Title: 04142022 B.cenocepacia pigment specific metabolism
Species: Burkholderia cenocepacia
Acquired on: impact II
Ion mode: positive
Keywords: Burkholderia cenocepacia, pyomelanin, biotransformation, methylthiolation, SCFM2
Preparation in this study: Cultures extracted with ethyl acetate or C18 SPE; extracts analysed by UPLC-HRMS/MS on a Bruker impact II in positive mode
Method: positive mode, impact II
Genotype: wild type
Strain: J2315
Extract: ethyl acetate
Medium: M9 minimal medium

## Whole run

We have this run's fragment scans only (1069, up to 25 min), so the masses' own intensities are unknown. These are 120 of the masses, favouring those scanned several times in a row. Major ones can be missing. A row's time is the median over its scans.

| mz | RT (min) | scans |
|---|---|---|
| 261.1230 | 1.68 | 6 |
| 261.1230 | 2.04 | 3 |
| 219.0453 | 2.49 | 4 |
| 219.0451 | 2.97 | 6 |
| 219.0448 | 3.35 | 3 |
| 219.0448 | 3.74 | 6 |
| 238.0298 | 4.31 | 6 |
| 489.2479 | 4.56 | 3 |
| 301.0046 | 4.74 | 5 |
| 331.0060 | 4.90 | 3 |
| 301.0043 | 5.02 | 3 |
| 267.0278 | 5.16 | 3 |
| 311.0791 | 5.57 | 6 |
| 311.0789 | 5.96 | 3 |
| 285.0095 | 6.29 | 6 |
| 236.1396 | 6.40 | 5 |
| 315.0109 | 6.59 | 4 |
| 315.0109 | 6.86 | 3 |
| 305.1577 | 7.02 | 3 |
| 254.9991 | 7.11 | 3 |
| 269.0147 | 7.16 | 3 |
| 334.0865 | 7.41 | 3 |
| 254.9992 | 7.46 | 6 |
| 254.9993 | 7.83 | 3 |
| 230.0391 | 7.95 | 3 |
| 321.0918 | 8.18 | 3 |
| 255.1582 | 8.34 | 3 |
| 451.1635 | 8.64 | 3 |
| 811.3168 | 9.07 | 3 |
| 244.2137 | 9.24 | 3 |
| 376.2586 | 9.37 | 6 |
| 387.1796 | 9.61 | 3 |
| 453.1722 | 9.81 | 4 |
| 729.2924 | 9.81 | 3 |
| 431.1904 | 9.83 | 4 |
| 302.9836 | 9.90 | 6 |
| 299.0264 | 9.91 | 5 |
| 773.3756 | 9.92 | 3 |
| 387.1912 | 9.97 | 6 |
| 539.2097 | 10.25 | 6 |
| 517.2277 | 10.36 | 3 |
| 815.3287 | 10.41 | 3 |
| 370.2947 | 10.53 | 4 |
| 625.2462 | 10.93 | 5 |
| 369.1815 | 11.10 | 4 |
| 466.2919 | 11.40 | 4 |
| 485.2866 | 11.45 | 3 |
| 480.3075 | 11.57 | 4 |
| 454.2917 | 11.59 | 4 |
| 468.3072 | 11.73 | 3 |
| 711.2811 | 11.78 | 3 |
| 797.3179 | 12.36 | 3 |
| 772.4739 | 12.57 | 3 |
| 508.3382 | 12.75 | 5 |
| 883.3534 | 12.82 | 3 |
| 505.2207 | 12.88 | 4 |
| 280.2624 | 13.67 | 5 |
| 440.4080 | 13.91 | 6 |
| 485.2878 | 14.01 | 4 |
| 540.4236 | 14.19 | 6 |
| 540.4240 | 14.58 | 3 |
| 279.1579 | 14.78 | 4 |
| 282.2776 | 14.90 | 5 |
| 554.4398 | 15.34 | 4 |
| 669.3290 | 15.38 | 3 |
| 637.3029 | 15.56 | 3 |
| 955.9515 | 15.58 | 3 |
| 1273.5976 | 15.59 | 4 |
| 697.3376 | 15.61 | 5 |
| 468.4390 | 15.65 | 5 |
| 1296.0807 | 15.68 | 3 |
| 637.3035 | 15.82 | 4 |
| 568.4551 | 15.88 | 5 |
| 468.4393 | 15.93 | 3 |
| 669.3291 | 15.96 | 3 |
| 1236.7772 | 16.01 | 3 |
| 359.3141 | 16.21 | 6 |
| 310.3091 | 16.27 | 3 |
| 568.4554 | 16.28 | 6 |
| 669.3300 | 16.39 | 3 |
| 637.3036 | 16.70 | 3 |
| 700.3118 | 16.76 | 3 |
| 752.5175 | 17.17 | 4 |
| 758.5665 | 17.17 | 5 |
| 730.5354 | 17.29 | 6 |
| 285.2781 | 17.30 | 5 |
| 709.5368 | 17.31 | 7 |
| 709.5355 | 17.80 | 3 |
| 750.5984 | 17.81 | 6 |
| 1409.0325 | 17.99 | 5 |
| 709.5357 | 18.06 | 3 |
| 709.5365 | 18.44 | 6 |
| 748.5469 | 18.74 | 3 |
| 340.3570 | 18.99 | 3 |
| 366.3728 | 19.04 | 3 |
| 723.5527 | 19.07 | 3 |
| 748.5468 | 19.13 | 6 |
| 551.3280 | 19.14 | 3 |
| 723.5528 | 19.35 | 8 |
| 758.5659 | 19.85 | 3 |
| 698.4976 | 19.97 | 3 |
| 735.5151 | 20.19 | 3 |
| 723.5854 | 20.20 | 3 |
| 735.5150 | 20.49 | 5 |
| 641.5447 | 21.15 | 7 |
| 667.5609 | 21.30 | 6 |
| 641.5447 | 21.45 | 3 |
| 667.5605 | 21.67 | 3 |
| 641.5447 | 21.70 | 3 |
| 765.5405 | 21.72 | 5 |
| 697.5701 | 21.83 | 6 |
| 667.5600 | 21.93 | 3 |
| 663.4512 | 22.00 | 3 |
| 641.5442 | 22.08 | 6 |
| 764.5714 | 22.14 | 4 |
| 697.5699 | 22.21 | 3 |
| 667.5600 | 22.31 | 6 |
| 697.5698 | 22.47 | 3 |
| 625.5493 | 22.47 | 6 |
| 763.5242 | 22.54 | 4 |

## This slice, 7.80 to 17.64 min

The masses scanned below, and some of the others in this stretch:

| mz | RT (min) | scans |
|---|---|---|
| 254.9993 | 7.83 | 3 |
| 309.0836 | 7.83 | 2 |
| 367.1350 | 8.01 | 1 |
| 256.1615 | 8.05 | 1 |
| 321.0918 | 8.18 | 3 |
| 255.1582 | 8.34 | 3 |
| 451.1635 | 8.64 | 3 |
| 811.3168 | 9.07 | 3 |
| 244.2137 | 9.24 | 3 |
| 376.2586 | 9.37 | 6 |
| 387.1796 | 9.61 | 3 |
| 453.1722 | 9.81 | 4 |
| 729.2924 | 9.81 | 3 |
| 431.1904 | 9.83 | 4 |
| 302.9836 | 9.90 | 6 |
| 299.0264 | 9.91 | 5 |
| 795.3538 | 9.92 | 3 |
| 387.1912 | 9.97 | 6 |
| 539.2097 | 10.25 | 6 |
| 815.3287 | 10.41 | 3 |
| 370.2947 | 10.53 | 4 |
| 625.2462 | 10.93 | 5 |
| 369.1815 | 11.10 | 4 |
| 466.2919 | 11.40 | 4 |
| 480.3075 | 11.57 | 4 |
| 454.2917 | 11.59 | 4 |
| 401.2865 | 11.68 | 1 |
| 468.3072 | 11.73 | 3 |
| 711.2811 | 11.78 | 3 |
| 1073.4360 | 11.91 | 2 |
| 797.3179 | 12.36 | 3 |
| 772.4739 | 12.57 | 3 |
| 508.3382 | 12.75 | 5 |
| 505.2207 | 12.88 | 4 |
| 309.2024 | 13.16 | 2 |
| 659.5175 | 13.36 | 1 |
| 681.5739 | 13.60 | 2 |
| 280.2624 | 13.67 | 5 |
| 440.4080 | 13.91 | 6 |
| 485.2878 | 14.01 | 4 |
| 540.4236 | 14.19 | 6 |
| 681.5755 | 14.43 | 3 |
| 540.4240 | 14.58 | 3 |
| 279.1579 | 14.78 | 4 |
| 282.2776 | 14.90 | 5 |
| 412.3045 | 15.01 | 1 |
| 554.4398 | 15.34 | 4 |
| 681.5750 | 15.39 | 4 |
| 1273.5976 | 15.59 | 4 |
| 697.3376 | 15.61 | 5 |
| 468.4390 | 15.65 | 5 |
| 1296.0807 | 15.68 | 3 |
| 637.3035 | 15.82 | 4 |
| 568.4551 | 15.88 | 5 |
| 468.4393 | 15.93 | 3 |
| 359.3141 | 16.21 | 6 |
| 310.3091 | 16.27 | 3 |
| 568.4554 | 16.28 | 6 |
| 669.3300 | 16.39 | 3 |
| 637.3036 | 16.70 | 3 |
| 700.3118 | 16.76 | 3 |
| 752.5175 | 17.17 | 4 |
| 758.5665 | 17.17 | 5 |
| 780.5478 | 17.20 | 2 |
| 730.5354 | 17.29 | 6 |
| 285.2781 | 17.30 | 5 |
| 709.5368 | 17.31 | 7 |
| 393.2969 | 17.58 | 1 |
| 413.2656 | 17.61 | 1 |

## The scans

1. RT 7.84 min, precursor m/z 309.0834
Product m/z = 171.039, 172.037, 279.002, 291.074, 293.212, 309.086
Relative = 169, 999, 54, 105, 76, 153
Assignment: Precursor loses H2O to 291.074. Small ions: 171.039 C6H7N2O4+. Formula candidates: C15H14N2NaO4+, score 0.12.

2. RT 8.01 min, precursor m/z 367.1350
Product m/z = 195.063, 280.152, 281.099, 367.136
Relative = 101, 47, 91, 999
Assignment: Ion formula C16H24NaO8+; adduct and structure open. A better scan would help confirm this.
Annotated peaks:
195.063 C8H12NaO4+
281.099 C12H18NaO6+ (loss of C4H6O2)
367.136 precursor

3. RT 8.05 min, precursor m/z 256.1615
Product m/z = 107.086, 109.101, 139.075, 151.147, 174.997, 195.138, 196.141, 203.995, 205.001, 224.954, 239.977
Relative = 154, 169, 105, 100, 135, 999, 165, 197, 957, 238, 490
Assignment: No confident match or formula.

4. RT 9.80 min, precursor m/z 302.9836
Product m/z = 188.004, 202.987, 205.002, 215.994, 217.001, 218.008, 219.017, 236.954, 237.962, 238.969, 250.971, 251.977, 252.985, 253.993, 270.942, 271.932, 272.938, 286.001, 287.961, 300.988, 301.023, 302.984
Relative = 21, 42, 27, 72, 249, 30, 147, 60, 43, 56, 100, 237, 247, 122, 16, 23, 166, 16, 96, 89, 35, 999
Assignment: Reads as metal adduct ion.

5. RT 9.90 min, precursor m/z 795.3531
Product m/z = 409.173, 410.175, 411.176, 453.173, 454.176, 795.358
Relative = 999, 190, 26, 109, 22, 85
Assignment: Tentative composition C42H52N4NaO10+.

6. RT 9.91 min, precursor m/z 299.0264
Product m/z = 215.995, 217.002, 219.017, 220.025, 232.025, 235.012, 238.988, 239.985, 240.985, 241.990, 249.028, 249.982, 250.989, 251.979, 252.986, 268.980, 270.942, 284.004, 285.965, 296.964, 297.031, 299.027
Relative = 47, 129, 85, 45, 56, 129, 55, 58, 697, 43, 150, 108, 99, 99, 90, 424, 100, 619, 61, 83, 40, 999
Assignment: Precursor loses C2H6O to 252.986.

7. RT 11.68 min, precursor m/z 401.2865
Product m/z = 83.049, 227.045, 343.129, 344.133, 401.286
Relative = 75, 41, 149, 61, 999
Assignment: Tentative composition C20H42NaO6+. Another ion of the same compound would help confirm this.

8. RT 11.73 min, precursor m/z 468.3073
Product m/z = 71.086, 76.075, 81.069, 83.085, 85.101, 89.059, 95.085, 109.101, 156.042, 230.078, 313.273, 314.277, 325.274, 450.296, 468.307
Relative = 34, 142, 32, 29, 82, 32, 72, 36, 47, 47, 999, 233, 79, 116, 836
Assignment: Ion formula C22H47NO7P+; adduct and structure open. Likely class: Glycerophospholipids.
Annotated peaks:
76.075 C3H10NO+
85.101 C6H13+
95.085 C7H11+
156.042 C3H11NO4P+
230.078 C6H17NO6P+
313.273 C19H37O3+
325.274 C20H37O3+
450.296 C22H45NO6P+ (loss of H2O)
468.307 precursor

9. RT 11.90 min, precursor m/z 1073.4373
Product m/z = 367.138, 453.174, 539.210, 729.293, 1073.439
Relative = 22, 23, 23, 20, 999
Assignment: Likely formula C48H74O25 ([M+Na]+, ion C48H74NaO25+). A better scan would help confirm this.
Structure candidates for C48H74O25 [M+Na]+, most likely first:
0.17 CC(O)CC(=O)OC(C)CC(=O)OC(C)CC(=O)OC(C)CC(=O)OC(C)CC(=O)OC(C)CC(=O)OC(C)CC(=O)OC(C)CC(=O)OC(C)CC(=O)OC(C)CC(=O)OC(C)CC(=O)OC(C)CC(=O)O (in silico)
0.83 not listed

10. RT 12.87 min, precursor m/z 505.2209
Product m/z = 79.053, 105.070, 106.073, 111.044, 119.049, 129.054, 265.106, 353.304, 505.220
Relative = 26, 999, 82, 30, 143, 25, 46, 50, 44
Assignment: Small ions: 105.070 C8H9+. Formula candidates: C18H37N2O14+, score 0.17.

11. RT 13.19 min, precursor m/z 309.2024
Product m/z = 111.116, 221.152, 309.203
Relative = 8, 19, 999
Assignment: Likely formula C16H30O4 ([M+Na]+, ion C16H30NaO4+). Likely class: Carboxylic acids and derivatives.
Annotated peaks:
111.116 C8H15+
221.152 C12H22NaO2+ (loss of C4H8O2)
309.203 precursor
Structure candidates for C16H30O4 [M+Na]+, most likely first:
0.15 2,2,4-Trimethyl-1,3-pentadienol diisobutyrate, CC(C)C(=O)OCC(C)(C)C(OC(=O)C(C)C)C(C)C
0.07 2,4,4-trimethylpentane-1,3-diyl bis(2-methylpropanoate), CC(C)C(=O)OCC(C)C(OC(=O)C(C)C)C(C)(C)C
0.78 not listed

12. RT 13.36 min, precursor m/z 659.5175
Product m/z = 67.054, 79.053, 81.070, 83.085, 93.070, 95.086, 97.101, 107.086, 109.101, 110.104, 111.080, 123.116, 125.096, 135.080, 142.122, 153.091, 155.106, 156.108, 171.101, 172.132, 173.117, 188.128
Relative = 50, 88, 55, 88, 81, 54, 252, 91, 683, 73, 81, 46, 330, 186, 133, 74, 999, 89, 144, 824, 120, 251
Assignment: Small ions: 109.101 C8H13+, 107.086 C8H11+, 97.101 C7H13+, 95.086 C7H11+, 93.070 C7H9+, 83.085 C6H11+, 81.070 C6H9+, 67.054 C5H7+. Formula candidates: C36H71N2O8+, score 0.15.

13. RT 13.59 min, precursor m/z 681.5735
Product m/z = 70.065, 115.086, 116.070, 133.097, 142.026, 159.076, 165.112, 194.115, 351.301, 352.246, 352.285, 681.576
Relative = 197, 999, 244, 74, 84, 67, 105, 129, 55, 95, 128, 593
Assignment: Likely formula C40H76N2O6 ([M+H]+, ion C40H77N2O6+). Likely class: Carboxylic acids and derivatives.
Annotated peaks:
70.065 C4H8N+
115.086 C5H11N2O+
116.070 C5H10NO2+
133.097 C5H13N2O2+
159.076 C6H11N2O3+
165.112 C7H17O4+
351.301 C21H39N2O2+
352.246 C20H34NO4+
352.285 C21H38NO3+
681.576 precursor
Structure candidates for C40H76N2O6 [M+H]+, most likely first:
0.27 CCCCCCCCCCCCCC(CC(=O)NC(CCCN)C(=O)O)OC(=O)CC(O)CCCCCCCC1CC1CCCCCC
0.23 CCCCCCCCCCCCCC(CC(=O)NC(CCCN)C(=O)O)OC(=O)C(O)CCCCCCCCC1CC1CCCCCC
0.50 not listed

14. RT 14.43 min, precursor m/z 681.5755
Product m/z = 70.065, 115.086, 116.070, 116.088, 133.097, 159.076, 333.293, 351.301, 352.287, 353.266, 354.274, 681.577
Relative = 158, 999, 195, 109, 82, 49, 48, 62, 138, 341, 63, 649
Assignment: [M+H]+ of C40H76N2O6; a weak lead is CCCCCCCCCCCCCC(CC(=O)NC(CCCN)C(=O)O)OC(=O)CC(O)CCCCCCCC1CC1CCCCCC or something close to it. Likely class: Carboxylic acids and derivatives.
Annotated peaks:
70.065 C4H8N+
115.086 C5H11N2O+
116.070 C5H10NO2+
133.097 C5H13N2O2+
159.076 C6H11N2O3+
351.301 C21H39N2O2+
681.577 precursor

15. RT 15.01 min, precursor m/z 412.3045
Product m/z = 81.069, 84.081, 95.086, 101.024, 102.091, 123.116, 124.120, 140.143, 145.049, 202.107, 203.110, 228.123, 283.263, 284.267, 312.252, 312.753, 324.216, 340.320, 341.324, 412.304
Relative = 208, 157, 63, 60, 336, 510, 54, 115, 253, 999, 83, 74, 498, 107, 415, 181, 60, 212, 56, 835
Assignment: Tentative composition C23H42NO5+.
Annotated peaks:
81.069 C6H9+
84.081 C5H10N+
95.086 C7H11+
101.024 C4H5O3+
102.091 C5H12NO+
123.116 C9H15+
140.143 C9H18N+
145.049 C6H9O4+
202.107 C9H16NO4+
228.123 C11H18NO4+
283.263 C18H35O2+
312.252 C18H34NO3+
324.216 C18H30NO4+ (loss of C5H12O)
340.320 C21H42NO2+ (loss of C2O3)
412.304 precursor

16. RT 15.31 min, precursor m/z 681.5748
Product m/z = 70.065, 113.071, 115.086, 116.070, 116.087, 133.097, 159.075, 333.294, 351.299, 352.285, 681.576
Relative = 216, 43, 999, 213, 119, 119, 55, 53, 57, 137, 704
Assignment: [M+H]+ of C40H76N2O6; a weak lead is CCCCCCCCCCCCCC(CC(=O)NC(CCCN)C(=O)O)OC(=O)CC(O)CCCCCCCC1CC1CCCCCC or something close to it. Likely class: Carboxylic acids and derivatives.
Annotated peaks:
70.065 C4H8N+
113.071 C5H9N2O+
115.086 C5H11N2O+
116.070 C5H10NO2+
133.097 C5H13N2O2+
159.075 C6H11N2O3+
351.299 C21H39N2O2+
352.285 C21H38NO3+
681.576 precursor

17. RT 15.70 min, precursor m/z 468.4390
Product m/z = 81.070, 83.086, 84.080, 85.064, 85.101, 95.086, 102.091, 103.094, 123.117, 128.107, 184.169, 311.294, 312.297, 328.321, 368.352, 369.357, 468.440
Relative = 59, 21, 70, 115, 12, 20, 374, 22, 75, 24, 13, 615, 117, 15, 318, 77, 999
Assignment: [M+H]+ of C29H57NO3; a weak lead is CCCCCCCCCCCCCCCCCC(=O)OCCN1C(C)(C)CC(O)CC1(C)C or something close to it. Likely class: Fatty Acyls.
Annotated peaks:
81.070 C6H9+
84.080 C5H10N+
85.064 C5H9O+
102.091 C5H12NO+
123.117 C9H15+
311.294 C20H39O2+
368.352 C23H46NO2+
468.440 precursor

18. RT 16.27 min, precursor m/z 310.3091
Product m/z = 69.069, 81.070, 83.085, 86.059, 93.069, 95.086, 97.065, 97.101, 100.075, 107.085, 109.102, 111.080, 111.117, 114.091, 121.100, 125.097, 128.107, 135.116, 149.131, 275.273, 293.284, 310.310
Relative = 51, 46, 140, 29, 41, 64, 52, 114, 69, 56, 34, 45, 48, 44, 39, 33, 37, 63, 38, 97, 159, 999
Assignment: Likely formula C20H39NO ([M+H]+, ion C20H40NO+).
Annotated peaks:
69.069 C5H9+
81.070 C6H9+
83.085 C6H11+
86.059 C4H8NO+
93.069 C7H9+
95.086 C7H11+
97.065 C6H9O+
97.101 C7H13+
100.075 C5H10NO+
107.085 C8H11+
109.102 C8H13+
111.080 C7H11O+
111.117 C8H15+
114.091 C6H12NO+
121.100 C9H13+
125.097 C8H13O+
128.107 C7H14NO+
135.116 C10H15+
149.131 C11H17+
275.273 C20H35+ (loss of H2O + NH3)
293.284 C20H37O+ (loss of NH3)
310.310 precursor

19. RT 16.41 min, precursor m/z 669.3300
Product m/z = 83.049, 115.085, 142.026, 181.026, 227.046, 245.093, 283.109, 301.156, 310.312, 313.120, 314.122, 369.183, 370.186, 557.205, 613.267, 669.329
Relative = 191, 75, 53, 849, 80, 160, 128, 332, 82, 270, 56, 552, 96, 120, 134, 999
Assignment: Tentative composition C34H55O9P2+.
Annotated peaks:
83.049 C5H7O+
181.026 C5H10O5P+
227.046 C10H12O4P+
245.093 C11H18O4P+
283.109 C14H20O4P+
313.120 C15H22O5P+
369.183 C19H30O5P+
557.205 C26H39O9P2+
613.267 C30H47O9P2+ (loss of C4H8)
669.329 precursor

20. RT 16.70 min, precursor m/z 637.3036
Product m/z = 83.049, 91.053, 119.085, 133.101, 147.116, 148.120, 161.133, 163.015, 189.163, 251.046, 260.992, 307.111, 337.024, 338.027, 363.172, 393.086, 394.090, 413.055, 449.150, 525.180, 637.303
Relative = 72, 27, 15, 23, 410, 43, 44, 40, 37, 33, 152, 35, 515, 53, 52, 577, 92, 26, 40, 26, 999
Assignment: Small ions: 161.133 C12H17+, 147.116 C11H15+.

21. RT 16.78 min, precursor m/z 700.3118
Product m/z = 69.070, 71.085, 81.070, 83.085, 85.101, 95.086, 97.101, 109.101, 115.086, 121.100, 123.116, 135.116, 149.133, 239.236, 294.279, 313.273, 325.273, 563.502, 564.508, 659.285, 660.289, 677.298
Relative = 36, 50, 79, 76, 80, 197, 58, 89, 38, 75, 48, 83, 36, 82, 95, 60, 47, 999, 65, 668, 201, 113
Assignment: Small ions: 135.116 C10H15+, 109.101 C8H13+, 97.101 C7H13+, 95.086 C7H11+, 85.101 C6H13+, 83.085 C6H11+, 81.070 C6H9+, 71.085 C5H11+.

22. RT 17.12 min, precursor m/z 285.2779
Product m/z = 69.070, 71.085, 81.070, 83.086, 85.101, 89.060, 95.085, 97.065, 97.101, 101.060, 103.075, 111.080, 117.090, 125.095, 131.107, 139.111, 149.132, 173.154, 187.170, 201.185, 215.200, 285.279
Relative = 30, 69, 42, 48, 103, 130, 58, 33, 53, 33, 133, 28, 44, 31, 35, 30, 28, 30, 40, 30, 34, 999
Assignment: [M+H]+ of C18H36O2; a weak lead is stearic acid, CCCCCCCCCCCCCCCCCC(=O)O or something close to it. Likely class: Fatty Acyls.
Annotated peaks:
69.070 C5H9+
71.085 C5H11+
81.070 C6H9+
83.086 C6H11+
85.101 C6H13+
95.085 C7H11+
97.065 C6H9O+
97.101 C7H13+
101.060 C5H9O2+
103.075 C5H11O2+
111.080 C7H11O+
117.090 C6H13O2+
125.095 C8H13O+
131.107 C7H15O2+
139.111 C9H15O+
149.132 C11H17+
173.154 C10H21O2+
187.170 C11H23O2+ (loss of C7H14)
201.185 C12H25O2+ (loss of C6H12)
215.200 C13H27O2+ (loss of C5H10)
285.279 precursor

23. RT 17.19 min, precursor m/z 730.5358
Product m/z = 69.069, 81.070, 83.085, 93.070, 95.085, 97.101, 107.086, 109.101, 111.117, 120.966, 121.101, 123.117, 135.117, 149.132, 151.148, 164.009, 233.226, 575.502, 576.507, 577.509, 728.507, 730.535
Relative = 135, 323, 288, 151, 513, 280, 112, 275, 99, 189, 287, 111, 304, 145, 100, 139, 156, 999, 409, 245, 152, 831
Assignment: Tentative composition C40H77NO8P+.
Annotated peaks:
69.069 C5H9+
81.070 C6H9+
83.085 C6H11+
93.070 C7H9+
95.085 C7H11+
97.101 C7H13+
107.086 C8H11+
109.101 C8H13+
111.117 C8H15+
121.101 C9H13+
123.117 C9H15+
135.117 C10H15+
149.132 C11H17+
151.148 C11H19+
233.226 C17H29+
575.502 C37H67O4+
730.535 precursor

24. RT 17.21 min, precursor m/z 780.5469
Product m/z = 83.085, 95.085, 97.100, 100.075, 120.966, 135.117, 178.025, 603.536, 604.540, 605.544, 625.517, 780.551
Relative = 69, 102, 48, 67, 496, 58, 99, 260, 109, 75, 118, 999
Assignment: Ion formula C42H80NNaO8P+; adduct and structure open. Likely class: Glycerophospholipids.
Annotated peaks:
83.085 C6H11+
95.085 C7H11+
97.100 C7H13+
100.075 C5H10NO+
135.117 C10H15+
178.025 C3H10NNaO4P+
603.536 C39H71O4+
780.551 precursor

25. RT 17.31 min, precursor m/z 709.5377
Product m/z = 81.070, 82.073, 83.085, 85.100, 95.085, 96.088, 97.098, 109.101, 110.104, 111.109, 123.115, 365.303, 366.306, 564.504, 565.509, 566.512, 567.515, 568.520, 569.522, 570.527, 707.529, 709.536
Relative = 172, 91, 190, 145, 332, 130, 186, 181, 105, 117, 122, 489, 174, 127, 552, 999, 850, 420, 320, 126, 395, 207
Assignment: Small ions: 109.101 C8H13+, 95.085 C7H11+, 85.100 C6H13+, 83.085 C6H11+, 81.070 C6H9+.

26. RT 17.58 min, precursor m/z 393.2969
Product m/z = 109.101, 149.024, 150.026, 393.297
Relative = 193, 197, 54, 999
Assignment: Tentative composition C22H42NaO4+.

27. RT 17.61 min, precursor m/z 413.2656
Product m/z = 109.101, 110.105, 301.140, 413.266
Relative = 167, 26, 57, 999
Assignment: Tentative composition C24H38NaO4+.
Annotated peaks:
109.101 C8H13+
301.140 C16H22NaO4+
413.266 precursor

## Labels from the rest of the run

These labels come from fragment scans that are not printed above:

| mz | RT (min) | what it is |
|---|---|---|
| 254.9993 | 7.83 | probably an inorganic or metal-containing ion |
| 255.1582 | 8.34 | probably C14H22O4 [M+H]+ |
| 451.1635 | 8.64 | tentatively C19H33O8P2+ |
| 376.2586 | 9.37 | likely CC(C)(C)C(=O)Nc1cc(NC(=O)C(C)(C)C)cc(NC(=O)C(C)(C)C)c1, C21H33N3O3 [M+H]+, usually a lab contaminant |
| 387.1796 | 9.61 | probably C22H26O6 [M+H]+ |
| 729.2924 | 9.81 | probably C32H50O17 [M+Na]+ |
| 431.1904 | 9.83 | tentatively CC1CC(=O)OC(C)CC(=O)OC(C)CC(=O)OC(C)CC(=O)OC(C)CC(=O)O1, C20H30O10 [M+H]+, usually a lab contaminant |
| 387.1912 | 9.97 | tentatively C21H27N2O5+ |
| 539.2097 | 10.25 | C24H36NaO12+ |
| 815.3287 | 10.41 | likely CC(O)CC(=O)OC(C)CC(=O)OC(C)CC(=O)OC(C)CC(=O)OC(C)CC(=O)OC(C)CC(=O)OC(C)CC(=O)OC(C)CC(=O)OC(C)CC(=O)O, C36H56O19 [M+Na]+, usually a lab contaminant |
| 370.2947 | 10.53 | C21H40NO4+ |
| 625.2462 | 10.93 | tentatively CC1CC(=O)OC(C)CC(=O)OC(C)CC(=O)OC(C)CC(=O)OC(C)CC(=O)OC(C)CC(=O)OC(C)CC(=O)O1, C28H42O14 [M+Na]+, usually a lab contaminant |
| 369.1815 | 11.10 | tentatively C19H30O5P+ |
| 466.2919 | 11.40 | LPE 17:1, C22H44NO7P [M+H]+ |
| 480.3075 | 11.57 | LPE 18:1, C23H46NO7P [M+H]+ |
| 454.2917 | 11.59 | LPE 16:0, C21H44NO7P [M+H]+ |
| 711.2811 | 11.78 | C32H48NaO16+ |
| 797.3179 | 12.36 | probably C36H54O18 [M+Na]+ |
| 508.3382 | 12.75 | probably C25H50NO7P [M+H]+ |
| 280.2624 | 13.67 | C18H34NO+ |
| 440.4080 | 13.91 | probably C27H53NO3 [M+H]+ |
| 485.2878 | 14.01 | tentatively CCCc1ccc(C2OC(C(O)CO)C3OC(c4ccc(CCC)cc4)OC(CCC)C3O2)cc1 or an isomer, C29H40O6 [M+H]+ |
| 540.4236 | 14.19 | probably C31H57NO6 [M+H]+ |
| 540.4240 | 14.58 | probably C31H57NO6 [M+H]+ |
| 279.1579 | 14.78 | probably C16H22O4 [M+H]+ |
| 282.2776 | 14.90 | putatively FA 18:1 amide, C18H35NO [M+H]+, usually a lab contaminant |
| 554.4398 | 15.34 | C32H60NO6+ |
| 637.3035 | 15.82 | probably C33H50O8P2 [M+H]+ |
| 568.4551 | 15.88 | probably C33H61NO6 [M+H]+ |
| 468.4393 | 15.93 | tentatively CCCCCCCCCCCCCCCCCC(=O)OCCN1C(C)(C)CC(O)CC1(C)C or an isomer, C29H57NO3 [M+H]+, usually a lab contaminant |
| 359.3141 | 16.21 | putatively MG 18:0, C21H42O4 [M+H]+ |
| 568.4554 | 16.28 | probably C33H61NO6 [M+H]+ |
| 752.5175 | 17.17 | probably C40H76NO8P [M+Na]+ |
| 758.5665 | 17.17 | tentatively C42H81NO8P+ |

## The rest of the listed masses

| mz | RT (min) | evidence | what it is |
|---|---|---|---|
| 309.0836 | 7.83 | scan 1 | unassigned |
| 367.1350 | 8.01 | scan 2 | probably C16H24NaO8+ |
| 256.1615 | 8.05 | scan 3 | unassigned |
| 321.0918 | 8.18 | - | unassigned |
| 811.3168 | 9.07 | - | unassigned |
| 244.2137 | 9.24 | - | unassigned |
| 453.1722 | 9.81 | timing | probably [M+Na]+ of the molecule that gives 431.1904 (C20H30O10), usually a lab contaminant |
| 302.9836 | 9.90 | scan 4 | probably a metal adduct ion |
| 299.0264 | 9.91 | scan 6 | unassigned |
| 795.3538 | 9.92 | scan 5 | tentatively C42H52N4NaO10+ |
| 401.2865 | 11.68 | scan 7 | tentatively C20H42NaO6+ |
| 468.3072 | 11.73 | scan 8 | C22H47NO7P+ |
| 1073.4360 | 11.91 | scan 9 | probably C48H74O25 [M+Na]+ |
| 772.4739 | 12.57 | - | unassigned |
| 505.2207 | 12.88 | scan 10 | unassigned |
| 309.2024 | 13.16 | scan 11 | probably C16H30O4 [M+Na]+ |
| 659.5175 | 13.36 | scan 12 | unassigned |
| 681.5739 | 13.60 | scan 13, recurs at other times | probably C40H76N2O6 [M+H]+ (perhaps background, or a peak's tail) |
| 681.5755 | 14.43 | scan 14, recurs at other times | tentatively CCCCCCCCCCCCCC(CC(=O)NC(CCCN)C(=O)O)OC(=O)CC(O)CCCCCCCC1CC1CCCCCC or an isomer, C40H76N2O6 [M+H]+ (perhaps background, or a peak's tail) |
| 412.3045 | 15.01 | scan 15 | tentatively C23H42NO5+ |
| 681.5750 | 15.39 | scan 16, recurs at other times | tentatively CCCCCCCCCCCCCC(CC(=O)NC(CCCN)C(=O)O)OC(=O)CC(O)CCCCCCCC1CC1CCCCCC or an isomer, C40H76N2O6 [M+H]+ (perhaps background, or a peak's tail) |
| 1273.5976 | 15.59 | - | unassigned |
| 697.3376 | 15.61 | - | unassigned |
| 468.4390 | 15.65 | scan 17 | tentatively CCCCCCCCCCCCCCCCCC(=O)OCCN1C(C)(C)CC(O)CC1(C)C or an isomer, C29H57NO3 [M+H]+, usually a lab contaminant |
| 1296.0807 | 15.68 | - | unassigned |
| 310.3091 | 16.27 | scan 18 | probably C20H39NO [M+H]+ |
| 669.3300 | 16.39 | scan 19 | tentatively C34H55O9P2+ |
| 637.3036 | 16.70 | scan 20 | unassigned |
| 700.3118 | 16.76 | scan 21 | unassigned |
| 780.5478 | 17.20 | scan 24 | C42H80NNaO8P+ |
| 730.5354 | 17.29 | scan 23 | tentatively C40H77NO8P+ |
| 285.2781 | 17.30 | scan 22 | tentatively stearic acid or an isomer, C18H36O2 [M+H]+ |
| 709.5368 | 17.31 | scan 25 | unassigned |
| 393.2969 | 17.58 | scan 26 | tentatively C22H42NaO4+ |
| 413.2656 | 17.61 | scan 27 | tentatively C24H38NaO4+ |

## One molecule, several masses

- At 9.83 min, 2 masses probably come from one molecule, tentatively CC1CC(=O)OC(C)CC(=O)OC(C)CC(=O)OC(C)CC(=O)OC(C)CC(=O)O1 (C20H30O10), usually a lab contaminant: 431.1904 [M+H]+ and 453.1722 [M+Na]+.